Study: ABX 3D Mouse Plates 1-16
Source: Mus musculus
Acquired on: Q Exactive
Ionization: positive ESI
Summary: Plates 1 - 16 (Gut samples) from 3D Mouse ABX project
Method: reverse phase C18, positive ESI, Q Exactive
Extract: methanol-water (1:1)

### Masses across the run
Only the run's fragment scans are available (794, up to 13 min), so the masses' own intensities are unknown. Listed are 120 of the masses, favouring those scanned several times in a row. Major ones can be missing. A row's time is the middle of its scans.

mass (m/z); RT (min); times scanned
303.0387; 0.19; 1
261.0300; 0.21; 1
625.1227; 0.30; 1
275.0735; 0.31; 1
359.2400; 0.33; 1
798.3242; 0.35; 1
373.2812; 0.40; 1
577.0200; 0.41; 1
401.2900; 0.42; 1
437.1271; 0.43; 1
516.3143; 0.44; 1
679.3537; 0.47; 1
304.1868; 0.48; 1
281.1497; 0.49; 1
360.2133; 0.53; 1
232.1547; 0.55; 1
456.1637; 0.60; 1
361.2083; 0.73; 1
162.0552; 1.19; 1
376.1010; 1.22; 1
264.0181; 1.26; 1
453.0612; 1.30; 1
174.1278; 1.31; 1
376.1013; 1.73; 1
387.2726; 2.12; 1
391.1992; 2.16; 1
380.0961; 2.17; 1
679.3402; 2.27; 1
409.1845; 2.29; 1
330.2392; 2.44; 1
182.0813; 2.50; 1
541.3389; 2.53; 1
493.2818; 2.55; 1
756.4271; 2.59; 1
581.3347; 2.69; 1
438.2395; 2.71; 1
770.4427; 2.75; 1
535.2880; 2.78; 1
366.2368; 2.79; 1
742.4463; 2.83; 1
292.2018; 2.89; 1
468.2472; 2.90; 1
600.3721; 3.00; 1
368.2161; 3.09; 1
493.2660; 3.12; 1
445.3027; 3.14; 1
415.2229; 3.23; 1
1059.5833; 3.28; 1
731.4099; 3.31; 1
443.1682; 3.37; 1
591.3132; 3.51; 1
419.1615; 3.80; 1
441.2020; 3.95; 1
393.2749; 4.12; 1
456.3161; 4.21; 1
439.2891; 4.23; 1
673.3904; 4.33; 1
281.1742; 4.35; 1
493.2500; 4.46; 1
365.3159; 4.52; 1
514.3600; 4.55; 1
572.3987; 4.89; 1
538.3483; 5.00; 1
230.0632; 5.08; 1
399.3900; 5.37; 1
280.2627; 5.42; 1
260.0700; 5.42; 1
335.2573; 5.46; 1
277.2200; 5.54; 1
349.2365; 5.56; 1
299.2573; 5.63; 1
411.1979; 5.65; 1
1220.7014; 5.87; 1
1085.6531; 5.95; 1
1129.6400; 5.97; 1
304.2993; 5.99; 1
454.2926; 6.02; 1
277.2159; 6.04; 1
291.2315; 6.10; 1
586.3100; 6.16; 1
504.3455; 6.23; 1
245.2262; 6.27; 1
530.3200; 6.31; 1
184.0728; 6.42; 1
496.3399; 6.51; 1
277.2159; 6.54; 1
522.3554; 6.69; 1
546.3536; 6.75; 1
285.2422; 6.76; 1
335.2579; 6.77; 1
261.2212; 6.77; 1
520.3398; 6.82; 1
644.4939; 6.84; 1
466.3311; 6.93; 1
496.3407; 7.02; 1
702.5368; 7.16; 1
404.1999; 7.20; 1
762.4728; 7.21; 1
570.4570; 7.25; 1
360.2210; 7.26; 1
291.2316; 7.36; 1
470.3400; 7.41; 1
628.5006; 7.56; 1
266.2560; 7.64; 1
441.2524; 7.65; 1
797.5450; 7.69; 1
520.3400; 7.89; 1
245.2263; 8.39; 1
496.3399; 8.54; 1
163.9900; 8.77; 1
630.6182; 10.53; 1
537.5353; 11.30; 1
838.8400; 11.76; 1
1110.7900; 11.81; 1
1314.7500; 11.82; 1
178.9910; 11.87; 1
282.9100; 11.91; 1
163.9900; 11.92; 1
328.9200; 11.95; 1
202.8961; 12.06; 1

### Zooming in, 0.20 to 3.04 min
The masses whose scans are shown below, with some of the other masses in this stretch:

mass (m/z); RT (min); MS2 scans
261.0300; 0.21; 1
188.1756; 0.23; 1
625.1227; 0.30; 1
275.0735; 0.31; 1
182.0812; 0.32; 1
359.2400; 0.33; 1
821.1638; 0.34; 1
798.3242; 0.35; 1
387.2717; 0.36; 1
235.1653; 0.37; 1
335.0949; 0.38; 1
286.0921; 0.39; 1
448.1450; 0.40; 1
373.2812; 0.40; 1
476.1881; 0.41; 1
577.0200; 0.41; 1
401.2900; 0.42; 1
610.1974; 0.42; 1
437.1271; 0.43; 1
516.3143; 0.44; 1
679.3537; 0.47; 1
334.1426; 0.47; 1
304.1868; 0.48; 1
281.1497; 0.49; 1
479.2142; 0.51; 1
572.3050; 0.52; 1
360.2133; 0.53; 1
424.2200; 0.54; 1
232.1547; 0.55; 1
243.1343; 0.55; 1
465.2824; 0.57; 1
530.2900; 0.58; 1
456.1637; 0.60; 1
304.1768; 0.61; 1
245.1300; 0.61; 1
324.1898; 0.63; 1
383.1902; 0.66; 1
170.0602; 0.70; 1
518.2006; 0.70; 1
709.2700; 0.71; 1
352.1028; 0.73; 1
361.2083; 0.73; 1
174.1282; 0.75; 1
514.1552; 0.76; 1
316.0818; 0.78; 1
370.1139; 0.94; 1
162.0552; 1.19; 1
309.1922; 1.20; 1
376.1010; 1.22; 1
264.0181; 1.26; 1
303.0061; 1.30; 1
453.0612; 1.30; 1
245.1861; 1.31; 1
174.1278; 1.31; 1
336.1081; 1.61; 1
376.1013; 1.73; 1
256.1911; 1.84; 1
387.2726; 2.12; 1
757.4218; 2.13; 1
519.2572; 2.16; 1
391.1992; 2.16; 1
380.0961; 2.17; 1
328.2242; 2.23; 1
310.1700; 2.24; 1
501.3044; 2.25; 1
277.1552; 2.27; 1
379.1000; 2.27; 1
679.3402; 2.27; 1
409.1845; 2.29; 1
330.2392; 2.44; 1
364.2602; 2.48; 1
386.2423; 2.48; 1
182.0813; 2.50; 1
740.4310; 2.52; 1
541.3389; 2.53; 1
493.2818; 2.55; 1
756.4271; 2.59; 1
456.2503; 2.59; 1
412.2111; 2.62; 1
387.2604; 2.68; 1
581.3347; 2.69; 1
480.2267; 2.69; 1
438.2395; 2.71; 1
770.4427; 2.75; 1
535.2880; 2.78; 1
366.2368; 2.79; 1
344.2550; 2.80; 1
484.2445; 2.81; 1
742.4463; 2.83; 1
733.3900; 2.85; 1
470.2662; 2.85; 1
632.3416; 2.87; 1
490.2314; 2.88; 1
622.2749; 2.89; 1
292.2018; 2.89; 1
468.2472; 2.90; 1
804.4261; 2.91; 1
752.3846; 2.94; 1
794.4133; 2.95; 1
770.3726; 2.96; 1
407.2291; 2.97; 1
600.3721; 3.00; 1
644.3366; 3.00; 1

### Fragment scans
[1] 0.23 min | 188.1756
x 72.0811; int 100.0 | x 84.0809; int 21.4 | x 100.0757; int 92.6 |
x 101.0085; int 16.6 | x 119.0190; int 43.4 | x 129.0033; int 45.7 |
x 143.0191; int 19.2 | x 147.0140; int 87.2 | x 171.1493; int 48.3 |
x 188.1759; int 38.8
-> C9H22N3O+; most likely C9H21N3O as [M+H]+. No structure assigned. (p = 1.00).
Possible structures for C9H21N3O [M+H]+ (probability):
  0.16 N1-Acetylspermidine, CC(=O)NCCCNCCCCN
  0.84 not listed
Peaks:
  72.0811: C4H10N+
  84.0809: C5H10N+
  100.0757: C5H10NO+ (loss of C4H12N2)
  171.1493: C9H19N2O+ (loss of NH3)
  188.1759: C9H22N3O+ precursor

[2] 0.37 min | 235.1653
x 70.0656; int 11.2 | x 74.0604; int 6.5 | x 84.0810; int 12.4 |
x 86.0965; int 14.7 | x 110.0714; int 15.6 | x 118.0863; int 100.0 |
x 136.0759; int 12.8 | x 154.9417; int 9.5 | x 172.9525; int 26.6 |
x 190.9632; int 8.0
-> Composition C10H23N2O4+; not identified further. (p = 0.93).
Peaks:
  70.0656: C4H8N+
  74.0604: C3H8NO+
  84.0810: C5H10N+
  86.0965: C5H12N+
  118.0863: C5H12NO2+
  136.0759: C8H10NO+

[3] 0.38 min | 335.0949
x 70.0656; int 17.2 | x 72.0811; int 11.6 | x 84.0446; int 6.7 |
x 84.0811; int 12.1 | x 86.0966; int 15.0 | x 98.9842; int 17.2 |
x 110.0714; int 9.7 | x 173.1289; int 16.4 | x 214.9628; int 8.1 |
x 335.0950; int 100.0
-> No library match. No confident formula. Small ions: 110.0714 C5H8N3+, 86.0966 C5H12N+, 84.0811 C5H10N+, 84.0446 C4H6NO+, 72.0811 C4H10N+, 70.0656 C4H8N+.

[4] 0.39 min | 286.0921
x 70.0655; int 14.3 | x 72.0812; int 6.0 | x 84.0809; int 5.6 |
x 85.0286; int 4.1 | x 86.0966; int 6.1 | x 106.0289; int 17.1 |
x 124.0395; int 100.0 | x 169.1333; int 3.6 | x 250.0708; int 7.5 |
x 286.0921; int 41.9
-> Composition C12H16NO7+; not identified further. (p = 1.00).
Peaks:
  70.0655: C4H8N+
  72.0812: C4H10N+
  84.0809: C5H10N+
  85.0286: C4H5O2+
  86.0966: C5H12N+
  106.0289: C6H4NO+
  124.0395: C6H6NO2+
  250.0708: C12H12NO5+ (loss of 2 H2O)
  286.0921: C12H16NO7+ precursor

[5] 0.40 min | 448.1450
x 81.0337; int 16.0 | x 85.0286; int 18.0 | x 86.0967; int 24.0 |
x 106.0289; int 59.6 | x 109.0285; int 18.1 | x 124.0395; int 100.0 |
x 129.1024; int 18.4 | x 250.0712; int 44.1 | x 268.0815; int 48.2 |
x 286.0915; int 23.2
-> Composition C18H26NO12+; not identified further. (p = 1.00).
Peaks:
  81.0337: C5H5O+
  85.0286: C4H5O2+
  86.0967: C5H12N+
  106.0289: C6H4NO+
  109.0285: C6H5O2+
  124.0395: C6H6NO2+
  250.0712: C12H12NO5+
  268.0815: C12H14NO6+
  286.0915: C12H16NO7+

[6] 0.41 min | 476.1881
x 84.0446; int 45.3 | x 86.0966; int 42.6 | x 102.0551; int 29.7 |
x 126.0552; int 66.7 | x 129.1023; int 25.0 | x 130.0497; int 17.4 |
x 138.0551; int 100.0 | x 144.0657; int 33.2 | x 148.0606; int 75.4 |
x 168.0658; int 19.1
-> Tentative: (anNAM)-Ae (C19H29N3O11, [M+H]+), CC(=O)NC1C2OCC(O2)C(O)C1OC(C)C(=O)NC(C)C(=O)NC(CCC(=O)O)C(=O)O, or a close isomer.
Peaks:
  102.0551: C4H8NO2+
  126.0552: C6H8NO2+
  129.1023: C6H13N2O+
  130.0497: C5H8NO3+
  138.0551: C7H8NO2+
  144.0657: C6H10NO3+
  148.0606: C5H10NO4+
  168.0658: C8H10NO3+

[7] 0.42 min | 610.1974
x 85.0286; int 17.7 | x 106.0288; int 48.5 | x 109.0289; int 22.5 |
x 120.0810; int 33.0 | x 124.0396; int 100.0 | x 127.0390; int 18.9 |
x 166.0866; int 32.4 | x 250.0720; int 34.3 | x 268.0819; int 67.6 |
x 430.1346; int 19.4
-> C24H36NO17+; most likely C24H35NO17 as [M+H]+. No structure assigned. (p = 0.96).
Peaks:
  85.0286: C4H5O2+
  106.0288: C6H4NO+
  109.0289: C6H5O2+
  120.0810: C8H10N+
  124.0396: C6H6NO2+
  127.0390: C6H7O3+
  166.0866: C9H12NO2+
  250.0720: C12H12NO5+
  268.0819: C12H14NO6+
  430.1346: C18H24NO11+

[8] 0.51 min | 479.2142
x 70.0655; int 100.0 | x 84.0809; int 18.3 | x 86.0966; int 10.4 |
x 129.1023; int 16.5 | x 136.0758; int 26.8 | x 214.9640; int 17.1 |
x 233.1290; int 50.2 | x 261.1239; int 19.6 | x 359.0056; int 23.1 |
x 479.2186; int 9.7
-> C22H31N4O8+; most likely C22H30N4O8 as [M+H]+. No structure assigned. (p = 0.96). Likely class: Polypeptides.
Possible structures for C22H30N4O8 [M+H]+ (probability):
  0.21 CC(NC(=O)C(Cc1ccc(O)cc1)NC(=O)C1CCCN1)C(=O)NC(CCC(=O)O)C(=O)O (in silico)
  0.79 not listed
Peaks:
  70.0655: C4H8N+
  84.0809: C5H10N+
  86.0966: C5H12N+
  129.1023: C6H13N2O+
  136.0758: C8H10NO+
  233.1290: C13H17N2O2+
  261.1239: C14H17N2O3+
  479.2186: C22H31N4O8+ precursor

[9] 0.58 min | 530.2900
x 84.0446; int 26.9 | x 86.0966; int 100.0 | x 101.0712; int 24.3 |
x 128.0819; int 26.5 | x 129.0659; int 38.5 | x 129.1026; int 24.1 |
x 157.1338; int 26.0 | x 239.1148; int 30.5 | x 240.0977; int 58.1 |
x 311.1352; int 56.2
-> C22H40N7O8+; most likely C22H39N7O8 as [M+H]+. No structure assigned. (p = 0.95). Likely class: Polypeptides.
Peaks:
  84.0446: C4H6NO+
  86.0966: C5H12N+
  101.0712: C4H9N2O+
  128.0819: C5H10N3O+
  129.0659: C5H9N2O2+
  129.1026: C6H13N2O+
  157.1338: C8H17N2O+
  239.1148: C10H15N4O3+
  240.0977: C10H14N3O4+
  311.1352: C13H19N4O5+

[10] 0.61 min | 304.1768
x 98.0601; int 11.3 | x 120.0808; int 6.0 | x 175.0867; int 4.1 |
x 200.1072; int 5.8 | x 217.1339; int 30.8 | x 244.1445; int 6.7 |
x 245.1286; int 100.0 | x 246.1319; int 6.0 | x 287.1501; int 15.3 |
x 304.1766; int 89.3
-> Composition C15H22N5O2+; not identified further. (p = 1.00). Likely class: Carboxylic acids and derivatives.
Peaks:
  98.0601: C5H8NO+
  120.0808: C8H10N+
  175.0867: C10H11N2O+
  200.1072: C13H14NO+
  217.1339: C13H17N2O+ (loss of C2H5N3O)
  244.1445: C14H18N3O+ (loss of CH4N2O)
  245.1286: C14H17N2O2+ (loss of CH5N3)
  287.1501: C15H19N4O2+ (loss of NH3)
  304.1766: C15H22N5O2+ precursor

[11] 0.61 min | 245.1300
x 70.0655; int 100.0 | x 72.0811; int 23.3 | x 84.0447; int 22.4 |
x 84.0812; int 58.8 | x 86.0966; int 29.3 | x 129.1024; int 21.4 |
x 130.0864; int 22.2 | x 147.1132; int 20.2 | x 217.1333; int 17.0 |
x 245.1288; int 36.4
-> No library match. No confident formula. Small ions: 130.0864 C6H12NO2+, 129.1024 C6H13N2O+, 86.0966 C5H12N+, 84.0812 C5H10N+, 84.0447 C4H6NO+, 72.0811 C4H10N+, 70.0655 C4H8N+.

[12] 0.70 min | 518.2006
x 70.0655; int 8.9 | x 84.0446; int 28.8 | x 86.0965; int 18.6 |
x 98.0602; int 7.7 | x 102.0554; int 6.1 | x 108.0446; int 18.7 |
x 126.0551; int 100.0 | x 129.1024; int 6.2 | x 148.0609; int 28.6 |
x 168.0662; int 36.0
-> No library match. Tentative formulas, best first: C26H32NO10+, score 0.10. Small ions: 168.0662 C8H10NO3+, 148.0609 C5H10NO4+, 129.1024 C6H13N2O+, 126.0551 C6H8NO2+, 108.0446 C6H6NO+, 102.0554 C4H8NO2+, 98.0602 C5H8NO+, 86.0965 C5H12N+, 84.0446 C4H6NO+, 70.0655 C4H8N+.

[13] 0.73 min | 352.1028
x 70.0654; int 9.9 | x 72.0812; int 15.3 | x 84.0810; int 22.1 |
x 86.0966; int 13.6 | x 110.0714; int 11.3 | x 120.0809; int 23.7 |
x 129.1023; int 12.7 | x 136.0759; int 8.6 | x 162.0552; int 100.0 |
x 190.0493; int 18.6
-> Composition C16H18NO8+; not identified further. (p = 0.99).
Peaks:
  70.0654: C4H8N+
  72.0812: C4H10N+
  84.0810: C5H10N+
  86.0966: C5H12N+
  120.0809: C8H10N+
  136.0759: C8H10NO+
  162.0552: C9H8NO2+
  190.0493: C10H8NO3+

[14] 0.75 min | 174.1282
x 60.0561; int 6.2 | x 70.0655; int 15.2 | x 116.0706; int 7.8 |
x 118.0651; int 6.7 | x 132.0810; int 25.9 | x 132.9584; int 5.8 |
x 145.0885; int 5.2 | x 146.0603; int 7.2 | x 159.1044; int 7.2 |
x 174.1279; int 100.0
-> C12H16N+; most likely C12H15N as [M+H]+. No structure assigned. (p = 0.76).
Possible structures for C12H15N [M+H]+ (probability):
  0.17 2,2,4-Trimethyl-1,2-dihydroquinoline, CC1=CC(C)(C)Nc2ccccc21
  0.83 not listed
Peaks:
  70.0655: C4H8N+
  118.0651: C8H8N+ (loss of C4H8)
  132.0810: C9H10N+ (loss of C3H6)
  145.0885: C10H11N+•
  159.1044: C11H13N+•
  174.1279: C12H16N+ precursor

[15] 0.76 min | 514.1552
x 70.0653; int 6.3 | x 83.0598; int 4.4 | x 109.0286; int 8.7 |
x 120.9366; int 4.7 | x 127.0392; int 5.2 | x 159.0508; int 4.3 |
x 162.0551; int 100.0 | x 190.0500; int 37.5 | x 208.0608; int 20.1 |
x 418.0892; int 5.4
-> Composition C22H28NO13+; not identified further. (p = 0.97).
Peaks:
  70.0653: C4H8N+
  109.0286: C6H5O2+
  127.0392: C6H7O3+
  162.0551: C9H8NO2+
  190.0500: C10H8NO3+
  208.0608: C10H10NO4+

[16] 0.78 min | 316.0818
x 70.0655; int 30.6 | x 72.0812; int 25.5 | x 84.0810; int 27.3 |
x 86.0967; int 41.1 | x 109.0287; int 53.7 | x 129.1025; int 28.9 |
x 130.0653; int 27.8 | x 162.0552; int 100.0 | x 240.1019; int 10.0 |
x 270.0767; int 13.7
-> Best ion formula, uncertain: C16H14NO6+. (p = 0.69).
Peaks:
  70.0655: C4H8N+
  109.0287: C6H5O2+
  130.0653: C9H8N+
  162.0552: C9H8NO2+
  270.0767: C15H12NO4+ (loss of CH2O2)

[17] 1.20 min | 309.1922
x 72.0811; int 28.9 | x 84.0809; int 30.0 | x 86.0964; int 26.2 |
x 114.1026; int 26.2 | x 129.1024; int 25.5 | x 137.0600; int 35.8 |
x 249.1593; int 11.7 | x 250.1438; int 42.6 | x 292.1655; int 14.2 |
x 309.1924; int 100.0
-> C15H25N4O3+; most likely C15H24N4O3 as [M+H]+. No structure assigned. (p = 0.93).
Possible structures for C15H24N4O3 [M+H]+ (probability):
  0.11 COc1cc(CCC(=O)NCCCCNC(=N)N)ccc1O (in silico)
  0.08 COc1ccc(CCC(=O)NCCCCNC(=N)N)cc1O (in silico)
  0.81 not listed
Peaks:
  72.0811: C4H10N+
  84.0809: C5H10N+
  86.0964: C5H12N+
  114.1026: C5H12N3+
  129.1024: C6H13N2O+
  137.0600: C8H9O2+
  249.1593: C14H21N2O2+ (loss of CH4N2O)
  250.1438: C14H20NO3+ (loss of CH5N3)
  292.1655: C15H22N3O3+ (loss of NH3)
  309.1924: C15H25N4O3+ precursor

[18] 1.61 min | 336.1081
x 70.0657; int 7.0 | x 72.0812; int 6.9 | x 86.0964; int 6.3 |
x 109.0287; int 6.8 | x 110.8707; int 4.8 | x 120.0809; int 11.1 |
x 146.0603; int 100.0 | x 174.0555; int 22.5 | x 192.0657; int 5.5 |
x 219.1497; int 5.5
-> Composition C16H18NO7+; not identified further. (p = 1.00).
Possible structures for C16H19NO8 [M+H-H2O]+ (probability):
  0.08 2-oxindole-3-acetyl-glucose, O=C(CC1C(=O)Nc2ccccc21)OC1OC(CO)C(O)C(O)C1O
  0.05 O=C(CC1C(=O)Nc2ccccc21)OCC1OC(O)C(O)C(O)C1O (in silico)
  0.87 not listed
Peaks:
  70.0657: C4H8N+
  72.0812: C4H10N+
  86.0964: C5H12N+
  109.0287: C6H5O2+
  120.0809: C8H10N+
  146.0603: C9H8NO+
  174.0555: C10H8NO2+
  192.0657: C10H10NO3+

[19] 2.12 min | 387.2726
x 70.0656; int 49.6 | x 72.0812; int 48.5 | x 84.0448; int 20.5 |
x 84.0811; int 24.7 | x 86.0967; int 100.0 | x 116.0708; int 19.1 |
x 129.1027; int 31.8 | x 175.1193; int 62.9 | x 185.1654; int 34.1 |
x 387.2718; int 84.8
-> [M+H]+ of C17H34N6O4; a weak lead is VIR, CCC(C)C(NC(=O)C(N)C(C)C)C(=O)NC(CCCN=C(N)N)C(=O)O or something close to it. (p = 0.52). Likely class: Polypeptides.
Possible structures for C17H34N6O4 [M+H]+ (probability):
  0.09 VIR, CCC(C)C(NC(=O)C(N)C(C)C)C(=O)NC(CCCN=C(N)N)C(=O)O
  0.09 valylleucylarginine, CC(C)CC(NC(=O)C(N)C(C)C)C(=O)NC(CCCN=C(N)N)C(=O)O
  0.82 not listed
Peaks:
  70.0656: C4H8N+
  72.0812: C4H10N+
  84.0448: C4H6NO+
  84.0811: C5H10N+
  86.0967: C5H12N+
  116.0708: C5H10NO2+
  129.1027: C6H13N2O+
  175.1193: C6H15N4O2+
  185.1654: C10H21N2O+
  387.2718: C17H35N6O4+ precursor

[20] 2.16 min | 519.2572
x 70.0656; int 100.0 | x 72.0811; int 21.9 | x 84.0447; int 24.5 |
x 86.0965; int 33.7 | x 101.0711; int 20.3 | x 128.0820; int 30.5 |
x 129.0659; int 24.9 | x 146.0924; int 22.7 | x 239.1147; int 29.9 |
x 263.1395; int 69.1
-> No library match. No confident formula. Small ions: 146.0924 C5H12N3O2+, 129.0659 C5H9N2O2+, 128.0820 C5H10N3O+, 101.0711 C4H9N2O+, 86.0965 C5H12N+, 84.0447 C4H6NO+, 72.0811 C4H10N+, 70.0656 C4H8N+.

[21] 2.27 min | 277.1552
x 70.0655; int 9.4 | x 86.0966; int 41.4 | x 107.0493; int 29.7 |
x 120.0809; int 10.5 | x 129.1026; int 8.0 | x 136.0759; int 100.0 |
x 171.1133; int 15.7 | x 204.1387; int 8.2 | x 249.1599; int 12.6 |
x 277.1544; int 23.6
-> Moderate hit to Cyclo(Tyr-Leu), C1(CC(C)C)NC(=O)C(Cc2ccc(O)cc2)NC1=O; C15H20N2O3 as [M+H]+. The formula is firmer than the structure.
Peaks:
  86.0966: C5H12N+
  107.0493: C7H7O+
  136.0759: C8H10NO+
  171.1133: C8H15N2O2+
  204.1387: C13H18NO+ (loss of C2H3NO2)
  249.1599: C14H21N2O2+ (loss of CO)
  277.1544: C15H21N2O3+ precursor

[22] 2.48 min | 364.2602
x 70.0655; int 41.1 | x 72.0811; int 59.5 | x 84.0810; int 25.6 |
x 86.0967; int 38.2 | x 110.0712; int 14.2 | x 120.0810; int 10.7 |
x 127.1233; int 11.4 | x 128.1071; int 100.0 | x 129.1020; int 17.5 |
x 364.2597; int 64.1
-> Best ion formula, uncertain: C20H34N3O3+. (p = 0.81).
Peaks:
  70.0655: C4H8N+
  72.0811: C4H10N+
  84.0810: C5H10N+
  86.0967: C5H12N+
  110.0712: C5H8N3+
  120.0810: C8H10N+
  127.1233: C7H15N2+
  128.1071: C7H14NO+
  129.1020: C6H13N2O+
  364.2597: C20H34N3O3+ precursor

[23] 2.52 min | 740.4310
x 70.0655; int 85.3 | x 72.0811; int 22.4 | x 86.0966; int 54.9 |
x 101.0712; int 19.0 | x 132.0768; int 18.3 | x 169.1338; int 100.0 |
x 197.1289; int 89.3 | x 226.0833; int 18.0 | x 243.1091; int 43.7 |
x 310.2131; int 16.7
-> C33H58N9O10+; most likely C33H57N9O10 as [M+H]+. No structure assigned. (p = 0.94).
Peaks:
  70.0655: C4H8N+
  72.0811: C4H10N+
  86.0966: C5H12N+
  101.0712: C4H9N2O+
  132.0768: C4H10N3O2+
  169.1338: C9H17N2O+
  197.1289: C10H17N2O2+
  243.1091: C9H15N4O4+
  310.2131: C16H28N3O3+

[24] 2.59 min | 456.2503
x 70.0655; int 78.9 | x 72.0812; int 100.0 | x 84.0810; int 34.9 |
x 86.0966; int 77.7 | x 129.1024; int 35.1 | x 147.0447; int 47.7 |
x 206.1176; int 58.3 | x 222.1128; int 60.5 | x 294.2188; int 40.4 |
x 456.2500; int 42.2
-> C25H34N3O5+; most likely C25H33N3O5 as [M+H]+. No structure assigned. (p = 0.93).
Peaks:
  70.0655: C4H8N+
  72.0812: C4H10N+
  84.0810: C5H10N+
  86.0966: C5H12N+
  129.1024: C6H13N2O+
  147.0447: C9H7O2+
  206.1176: C12H16NO2+
  222.1128: C12H16NO3+
  294.2188: C16H28N3O2+
  456.2500: C25H34N3O5+ precursor

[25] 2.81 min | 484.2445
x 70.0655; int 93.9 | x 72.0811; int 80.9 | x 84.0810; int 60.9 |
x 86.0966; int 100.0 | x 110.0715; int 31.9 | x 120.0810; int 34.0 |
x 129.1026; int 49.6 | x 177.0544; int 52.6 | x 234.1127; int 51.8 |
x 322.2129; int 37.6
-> Composition C26H34N3O6+; not identified further. (p = 1.00).
Peaks:
  70.0655: C4H8N+
  72.0811: C4H10N+
  84.0810: C5H10N+
  86.0966: C5H12N+
  110.0715: C5H8N3+
  120.0810: C8H10N+
  129.1026: C6H13N2O+
  177.0544: C10H9O3+
  234.1127: C13H16NO3+
  322.2129: C17H28N3O3+

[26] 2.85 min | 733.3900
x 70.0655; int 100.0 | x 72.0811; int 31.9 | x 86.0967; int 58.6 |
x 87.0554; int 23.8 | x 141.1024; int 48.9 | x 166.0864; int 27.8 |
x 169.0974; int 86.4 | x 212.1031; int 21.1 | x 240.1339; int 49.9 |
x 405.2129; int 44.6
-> C34H53N8O10+; most likely C34H52N8O10 as [M+H]+. No structure assigned. (p = 0.90). Likely class: Polypeptides.
Peaks:
  70.0655: C4H8N+
  72.0811: C4H10N+
  86.0967: C5H12N+
  87.0554: C3H7N2O+
  141.1024: C7H13N2O+
  166.0864: C9H12NO2+
  169.0974: C8H13N2O2+
  212.1031: C9H14N3O3+
  240.1339: C11H18N3O3+

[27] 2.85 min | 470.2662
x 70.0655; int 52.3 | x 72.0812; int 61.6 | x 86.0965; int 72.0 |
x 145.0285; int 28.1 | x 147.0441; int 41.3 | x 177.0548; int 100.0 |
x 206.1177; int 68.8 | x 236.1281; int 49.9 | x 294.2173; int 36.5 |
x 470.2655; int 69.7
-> C26H36N3O5+; most likely C26H35N3O5 as [M+H]+. No structure assigned. (p = 0.84).
Possible structures for C26H35N3O5 [M+H]+ (probability):
  0.05 COc1cc(C=CC(=O)N(CCCCNCCCN)C(=O)CCc2ccc(O)cc2)ccc1O (in silico)
  0.03 COc1cc(C=CC(=O)NCCCCNCCCNC(=O)CCc2ccc(O)cc2)ccc1O (in silico)
  0.03 COc1cc(C=CC(=O)N(CCCCN)CCCNC(=O)CCc2ccc(O)cc2)ccc1O (in silico)
  0.89 not listed
Peaks:
  70.0655: C4H8N+
  72.0812: C4H10N+
  86.0965: C5H12N+
  145.0285: C9H5O2+
  147.0441: C9H7O2+
  177.0548: C10H9O3+
  206.1177: C12H16NO2+
  236.1281: C13H18NO3+
  294.2173: C16H28N3O2+
  470.2655: C26H36N3O5+ precursor

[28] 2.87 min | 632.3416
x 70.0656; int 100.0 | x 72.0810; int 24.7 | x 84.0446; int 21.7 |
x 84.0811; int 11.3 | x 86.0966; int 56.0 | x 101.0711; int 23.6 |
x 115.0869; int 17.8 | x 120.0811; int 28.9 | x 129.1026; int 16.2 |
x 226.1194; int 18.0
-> Best ion formula, uncertain: C30H46N7O8+. (p = 0.61).
Peaks:
  70.0656: C4H8N+
  72.0810: C4H10N+
  84.0446: C4H6NO+
  84.0811: C5H10N+
  86.0966: C5H12N+
  101.0711: C4H9N2O+
  115.0869: C5H11N2O+
  120.0811: C8H10N+
  129.1026: C6H13N2O+
  226.1194: C10H16N3O3+

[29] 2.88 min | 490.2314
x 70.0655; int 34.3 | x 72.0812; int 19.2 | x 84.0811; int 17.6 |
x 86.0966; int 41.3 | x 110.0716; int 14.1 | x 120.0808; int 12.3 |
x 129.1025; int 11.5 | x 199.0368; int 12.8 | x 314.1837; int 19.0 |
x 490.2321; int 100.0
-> [M+Na]+ of C26H33N3O5; a weak lead is COc1cc(C=CC(=O)N(CCCCN)CCCNC(=O)C=Cc2ccc(O)cc2)ccc1O or something close to it. This ion alone may not settle the call. (p = 0.52).
Peaks:
  70.0655: C4H8N+
  72.0812: C4H10N+
  84.0811: C5H10N+
  86.0966: C5H12N+
  110.0716: C5H8N3+
  120.0808: C8H10N+
  129.1025: C6H13N2O+
  199.0368: C10H8NaO3+
  314.1837: C16H25N3NaO2+
  490.2321: C26H33N3NaO5+ precursor

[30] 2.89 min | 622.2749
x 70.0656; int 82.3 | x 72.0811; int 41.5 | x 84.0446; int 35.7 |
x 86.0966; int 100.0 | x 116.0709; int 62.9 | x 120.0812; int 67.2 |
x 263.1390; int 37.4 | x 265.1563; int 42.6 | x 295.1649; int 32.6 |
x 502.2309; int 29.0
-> Best ion formula, uncertain: C31H41N3NaO9+. This ion alone may not settle the call. (p = 0.60).
Peaks:
  70.0656: C4H8N+
  72.0811: C4H10N+
  84.0446: C4H6NO+
  86.0966: C5H12N+
  116.0709: C5H10NO2+
  120.0812: C8H10N+
  263.1390: C14H19N2O3+
  265.1563: C17H22NaO+
  295.1649: C15H23N2O4+
  502.2309: C27H33N3NaO5+

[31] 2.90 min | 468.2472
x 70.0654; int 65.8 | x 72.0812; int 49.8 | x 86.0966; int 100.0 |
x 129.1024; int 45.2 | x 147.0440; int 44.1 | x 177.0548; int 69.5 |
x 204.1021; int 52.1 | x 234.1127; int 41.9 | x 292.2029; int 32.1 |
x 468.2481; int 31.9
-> [M+H]+ of C26H33N3O5; a weak lead is COc1cc(C=CC(=O)N(CCCCN)CCCNC(=O)C=Cc2ccc(O)cc2)ccc1O or something close to it. (p = 0.52). Likely class: Cinnamic acids and derivatives.
Possible structures for C26H33N3O5 [M+H]+ (probability):
  0.08 COc1cc(C=CC(=O)N(CCCCN)CCCNC(=O)C=Cc2ccc(O)cc2)ccc1O
  0.07 COc1cc(C=CC(=O)NCCCCNCCCNC(=O)C=Cc2ccc(O)cc2)ccc1O
  0.06 COc1cc(C=CC(=O)NCCCN(CCCCN)C(=O)C=Cc2ccc(O)cc2)ccc1O
  0.06 COc1cc(C=CC(=O)NCCCNCCCCNC(=O)C=Cc2ccc(O)cc2)ccc1O
  0.73 not listed
Peaks:
  70.0654: C4H8N+
  72.0812: C4H10N+
  86.0966: C5H12N+
  129.1024: C6H13N2O+
  147.0440: C9H7O2+
  177.0548: C10H9O3+
  204.1021: C12H14NO2+
  234.1127: C13H16NO3+
  292.2029: C16H26N3O2+
  468.2481: C26H34N3O5+ precursor

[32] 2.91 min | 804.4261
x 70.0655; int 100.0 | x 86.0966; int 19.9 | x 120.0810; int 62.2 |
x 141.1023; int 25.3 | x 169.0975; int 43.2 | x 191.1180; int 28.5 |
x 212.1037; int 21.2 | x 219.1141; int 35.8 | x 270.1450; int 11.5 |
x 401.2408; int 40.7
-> C37H58N9O11+; most likely C37H57N9O11 as [M+H]+. No structure assigned. A better scan would help confirm this. (p = 0.75).
Peaks:
  70.0655: C4H8N+
  86.0966: C5H12N+
  120.0810: C8H10N+
  141.1023: C7H13N2O+
  169.0975: C8H13N2O2+
  191.1180: C11H15N2O+
  212.1037: C9H14N3O3+
  219.1141: C12H15N2O2+
  270.1450: C12H20N3O4+

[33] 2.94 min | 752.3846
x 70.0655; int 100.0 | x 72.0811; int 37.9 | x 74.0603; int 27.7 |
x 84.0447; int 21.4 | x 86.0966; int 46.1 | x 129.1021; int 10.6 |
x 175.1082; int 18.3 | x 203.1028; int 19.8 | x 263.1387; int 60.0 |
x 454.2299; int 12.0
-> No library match. No confident formula. Small ions: 129.1021 C6H13N2O+, 86.0966 C5H12N+, 84.0447 C4H6NO+, 74.0603 C3H8NO+, 72.0811 C4H10N+, 70.0655 C4H8N+.

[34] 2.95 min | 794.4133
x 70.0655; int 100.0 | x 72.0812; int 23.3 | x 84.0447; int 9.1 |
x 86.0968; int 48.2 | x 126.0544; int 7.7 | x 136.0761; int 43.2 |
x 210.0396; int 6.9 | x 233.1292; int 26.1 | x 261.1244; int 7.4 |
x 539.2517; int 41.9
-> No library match. No confident formula. Small ions: 136.0761 C8H10NO+, 86.0968 C5H12N+, 84.0447 C4H6NO+, 72.0812 C4H10N+, 70.0655 C4H8N+.

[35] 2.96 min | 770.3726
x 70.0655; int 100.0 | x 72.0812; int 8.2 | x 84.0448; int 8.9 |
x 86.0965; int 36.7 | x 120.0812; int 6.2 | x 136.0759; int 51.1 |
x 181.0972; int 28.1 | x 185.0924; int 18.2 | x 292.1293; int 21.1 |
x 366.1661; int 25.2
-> Best ion formula, uncertain: C37H52N7O11+. A better scan would help confirm this. (p = 0.80).
Peaks:
  70.0655: C4H8N+
  72.0812: C4H10N+
  84.0448: C4H6NO+
  86.0965: C5H12N+
  120.0812: C8H10N+
  136.0759: C8H10NO+
  181.0972: C9H13N2O2+
  185.0924: C8H13N2O3+
  292.1293: C14H18N3O4+
  366.1661: C17H24N3O6+

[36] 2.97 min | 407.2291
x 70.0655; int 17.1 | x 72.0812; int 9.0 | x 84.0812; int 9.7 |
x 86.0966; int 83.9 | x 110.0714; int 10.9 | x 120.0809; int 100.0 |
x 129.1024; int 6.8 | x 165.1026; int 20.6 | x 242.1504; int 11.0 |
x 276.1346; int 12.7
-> C20H31N4O5+; most likely C20H30N4O5 as [M+H]+. No structure assigned. (p = 0.98).
Possible structures for C20H30N4O5 [M+H]+ (probability):
  0.15 Gln-Phe-Ile, CCC(C)C(NC(=O)C(Cc1ccccc1)NC(=O)C(N)CCC(N)=O)C(=O)O
  0.85 not listed
Peaks:
  70.0655: C4H8N+
  72.0812: C4H10N+
  84.0812: C5H10N+
  86.0966: C5H12N+
  110.0714: C5H8N3+
  120.0809: C8H10N+
  129.1024: C6H13N2O+
  165.1026: C9H13N2O+
  242.1504: C11H20N3O3+
  276.1346: C14H18N3O3+

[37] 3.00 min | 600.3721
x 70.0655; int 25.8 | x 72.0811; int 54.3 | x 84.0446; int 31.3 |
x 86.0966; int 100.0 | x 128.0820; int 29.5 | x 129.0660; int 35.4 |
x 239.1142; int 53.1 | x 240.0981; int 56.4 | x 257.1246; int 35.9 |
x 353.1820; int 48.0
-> C27H50N7O8+; most likely C27H49N7O8 as [M+H]+. No structure assigned. (p = 0.99).
Peaks:
  70.0655: C4H8N+
  72.0811: C4H10N+
  84.0446: C4H6NO+
  86.0966: C5H12N+
  128.0820: C5H10N3O+
  129.0660: C5H9N2O2+
  239.1142: C10H15N4O3+
  240.0981: C10H14N3O4+
  257.1246: C10H17N4O4+
  353.1820: C16H25N4O5+

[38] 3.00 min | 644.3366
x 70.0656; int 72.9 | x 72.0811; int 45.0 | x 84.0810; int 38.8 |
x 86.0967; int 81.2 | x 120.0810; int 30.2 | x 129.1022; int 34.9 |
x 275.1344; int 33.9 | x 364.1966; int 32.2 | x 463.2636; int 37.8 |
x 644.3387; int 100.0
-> Comes out with scan 37, and together they fit one molecule, C27H49N7O8, as [M+H]+ there and [M+2Na-H]+ here. Going by this scan only: Best ion formula, uncertain: C26H46N9O10+. A better scan would help confirm this. (p = 0.71).
Peaks:
  70.0656: C4H8N+
  72.0811: C4H10N+
  84.0810: C5H10N+
  86.0967: C5H12N+
  120.0810: C8H10N+
  129.1022: C6H13N2O+
  275.1344: C10H19N4O5+
  364.1966: C16H30NO8+
  463.2636: C17H35N8O7+
  644.3387: C26H46N9O10+ precursor

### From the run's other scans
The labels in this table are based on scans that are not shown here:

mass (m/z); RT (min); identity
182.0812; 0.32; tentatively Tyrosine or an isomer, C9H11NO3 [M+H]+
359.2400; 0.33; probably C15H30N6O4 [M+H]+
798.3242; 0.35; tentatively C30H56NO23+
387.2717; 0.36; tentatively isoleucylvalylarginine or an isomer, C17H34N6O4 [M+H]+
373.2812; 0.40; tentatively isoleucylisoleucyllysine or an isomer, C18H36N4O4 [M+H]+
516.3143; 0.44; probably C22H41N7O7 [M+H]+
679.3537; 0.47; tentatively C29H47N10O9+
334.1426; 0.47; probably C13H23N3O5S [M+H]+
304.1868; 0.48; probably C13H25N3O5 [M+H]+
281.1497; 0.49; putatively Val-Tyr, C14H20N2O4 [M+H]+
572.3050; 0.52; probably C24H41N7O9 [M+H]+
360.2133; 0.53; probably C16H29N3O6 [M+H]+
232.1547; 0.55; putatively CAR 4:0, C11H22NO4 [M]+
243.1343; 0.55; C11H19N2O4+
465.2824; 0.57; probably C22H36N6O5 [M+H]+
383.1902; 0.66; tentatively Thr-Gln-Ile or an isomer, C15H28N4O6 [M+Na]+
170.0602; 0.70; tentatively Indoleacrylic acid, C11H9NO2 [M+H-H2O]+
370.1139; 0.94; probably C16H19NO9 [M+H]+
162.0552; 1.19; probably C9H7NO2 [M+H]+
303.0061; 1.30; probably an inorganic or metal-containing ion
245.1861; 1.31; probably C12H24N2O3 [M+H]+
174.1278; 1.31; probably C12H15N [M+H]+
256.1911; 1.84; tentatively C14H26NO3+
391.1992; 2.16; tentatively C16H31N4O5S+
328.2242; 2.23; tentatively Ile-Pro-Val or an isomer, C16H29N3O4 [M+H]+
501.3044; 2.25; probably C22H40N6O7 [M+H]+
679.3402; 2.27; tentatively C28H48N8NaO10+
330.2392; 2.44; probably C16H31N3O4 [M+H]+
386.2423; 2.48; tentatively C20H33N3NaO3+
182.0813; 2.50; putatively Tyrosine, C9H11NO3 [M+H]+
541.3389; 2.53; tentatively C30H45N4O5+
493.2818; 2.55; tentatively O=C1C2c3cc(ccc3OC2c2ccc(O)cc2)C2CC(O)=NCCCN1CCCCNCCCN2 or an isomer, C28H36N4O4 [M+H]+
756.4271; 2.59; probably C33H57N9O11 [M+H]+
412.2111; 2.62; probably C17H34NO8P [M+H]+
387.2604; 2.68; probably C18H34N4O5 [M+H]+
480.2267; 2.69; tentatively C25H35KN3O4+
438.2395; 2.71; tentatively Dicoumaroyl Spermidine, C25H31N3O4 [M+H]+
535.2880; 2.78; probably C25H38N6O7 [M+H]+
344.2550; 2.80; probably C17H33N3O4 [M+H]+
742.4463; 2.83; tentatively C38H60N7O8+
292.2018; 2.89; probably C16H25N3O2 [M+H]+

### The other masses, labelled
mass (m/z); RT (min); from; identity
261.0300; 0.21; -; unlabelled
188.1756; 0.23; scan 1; probably C9H21N3O [M+H]+
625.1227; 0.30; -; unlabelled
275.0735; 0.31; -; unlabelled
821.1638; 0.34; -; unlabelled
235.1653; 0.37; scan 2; C10H23N2O4+
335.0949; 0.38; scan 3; unlabelled
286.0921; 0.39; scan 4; C12H16NO7+
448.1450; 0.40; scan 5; C18H26NO12+
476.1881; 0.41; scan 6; tentatively (anNAM)-Ae or an isomer, C19H29N3O11 [M+H]+
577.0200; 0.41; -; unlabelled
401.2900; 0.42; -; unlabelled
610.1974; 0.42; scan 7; probably C24H35NO17 [M+H]+
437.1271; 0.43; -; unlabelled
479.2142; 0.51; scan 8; probably C22H30N4O8 [M+H]+
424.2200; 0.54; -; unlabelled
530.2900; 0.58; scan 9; probably C22H39N7O8 [M+H]+
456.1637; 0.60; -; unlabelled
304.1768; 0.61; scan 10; C15H22N5O2+
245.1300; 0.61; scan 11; unlabelled
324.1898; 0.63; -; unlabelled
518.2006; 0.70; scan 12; unlabelled
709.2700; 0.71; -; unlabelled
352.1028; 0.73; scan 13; C16H18NO8+
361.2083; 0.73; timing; probably [M+H]+ of the molecule that gives 383.1902 (tentatively Thr-Gln-Ile or an isomer)
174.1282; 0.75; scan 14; probably C12H15N [M+H]+
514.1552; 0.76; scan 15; C22H28NO13+
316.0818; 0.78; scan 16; tentatively C16H14NO6+
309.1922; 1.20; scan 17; probably C15H24N4O3 [M+H]+
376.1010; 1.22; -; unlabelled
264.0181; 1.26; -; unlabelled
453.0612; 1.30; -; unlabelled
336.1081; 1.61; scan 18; C16H18NO7+
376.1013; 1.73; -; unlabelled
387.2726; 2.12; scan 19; tentatively VIR or an isomer, C17H34N6O4 [M+H]+
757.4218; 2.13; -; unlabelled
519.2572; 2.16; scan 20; unlabelled
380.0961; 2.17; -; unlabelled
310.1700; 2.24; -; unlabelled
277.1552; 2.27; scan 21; tentatively Cyclo(Tyr-Leu) or an isomer, C15H20N2O3 [M+H]+
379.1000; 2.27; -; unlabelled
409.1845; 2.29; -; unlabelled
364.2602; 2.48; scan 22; tentatively C20H34N3O3+
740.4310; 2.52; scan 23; probably C33H57N9O10 [M+H]+
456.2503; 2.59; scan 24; probably C25H33N3O5 [M+H]+
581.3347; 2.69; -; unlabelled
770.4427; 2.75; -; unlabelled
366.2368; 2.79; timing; probably [M+Na]+ of the molecule that gives 344.2550 (C17H33N3O4)
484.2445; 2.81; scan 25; C26H34N3O6+
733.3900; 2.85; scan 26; probably C34H52N8O10 [M+H]+
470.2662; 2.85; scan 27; probably C26H35N3O5 [M+H]+
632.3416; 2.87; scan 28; tentatively C30H46N7O8+
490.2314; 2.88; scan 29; tentatively COc1cc(C=CC(=O)N(CCCCN)CCCNC(=O)C=Cc2ccc(O)cc2)ccc1O or an isomer, C26H33N3O5 [M+Na]+
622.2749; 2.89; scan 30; tentatively C31H41N3NaO9+
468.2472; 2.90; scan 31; tentatively COc1cc(C=CC(=O)N(CCCCN)CCCNC(=O)C=Cc2ccc(O)cc2)ccc1O or an isomer, C26H33N3O5 [M+H]+
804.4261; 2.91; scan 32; probably C37H57N9O11 [M+H]+
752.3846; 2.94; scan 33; unlabelled
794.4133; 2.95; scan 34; unlabelled
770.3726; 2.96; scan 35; tentatively C37H52N7O11+
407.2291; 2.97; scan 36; probably C20H30N4O5 [M+H]+
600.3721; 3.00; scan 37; probably C27H49N7O8 [M+H]+
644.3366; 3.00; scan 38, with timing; tentatively C26H46N9O10+, though it may just be [M+2Na-H]+ of the molecule that gives 600.3721 (C27H49N7O8)

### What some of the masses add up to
- At 0.66 min, 2 masses probably come from one molecule, tentatively Thr-Gln-Ile or an isomer (C15H28N4O6): 383.1902 [M+Na]+ and 361.2083 [M+H]+.
- At 2.80 min, 2 masses probably come from one molecule, C17H33N3O4: 344.2550 [M+H]+ and 366.2368 [M+Na]+.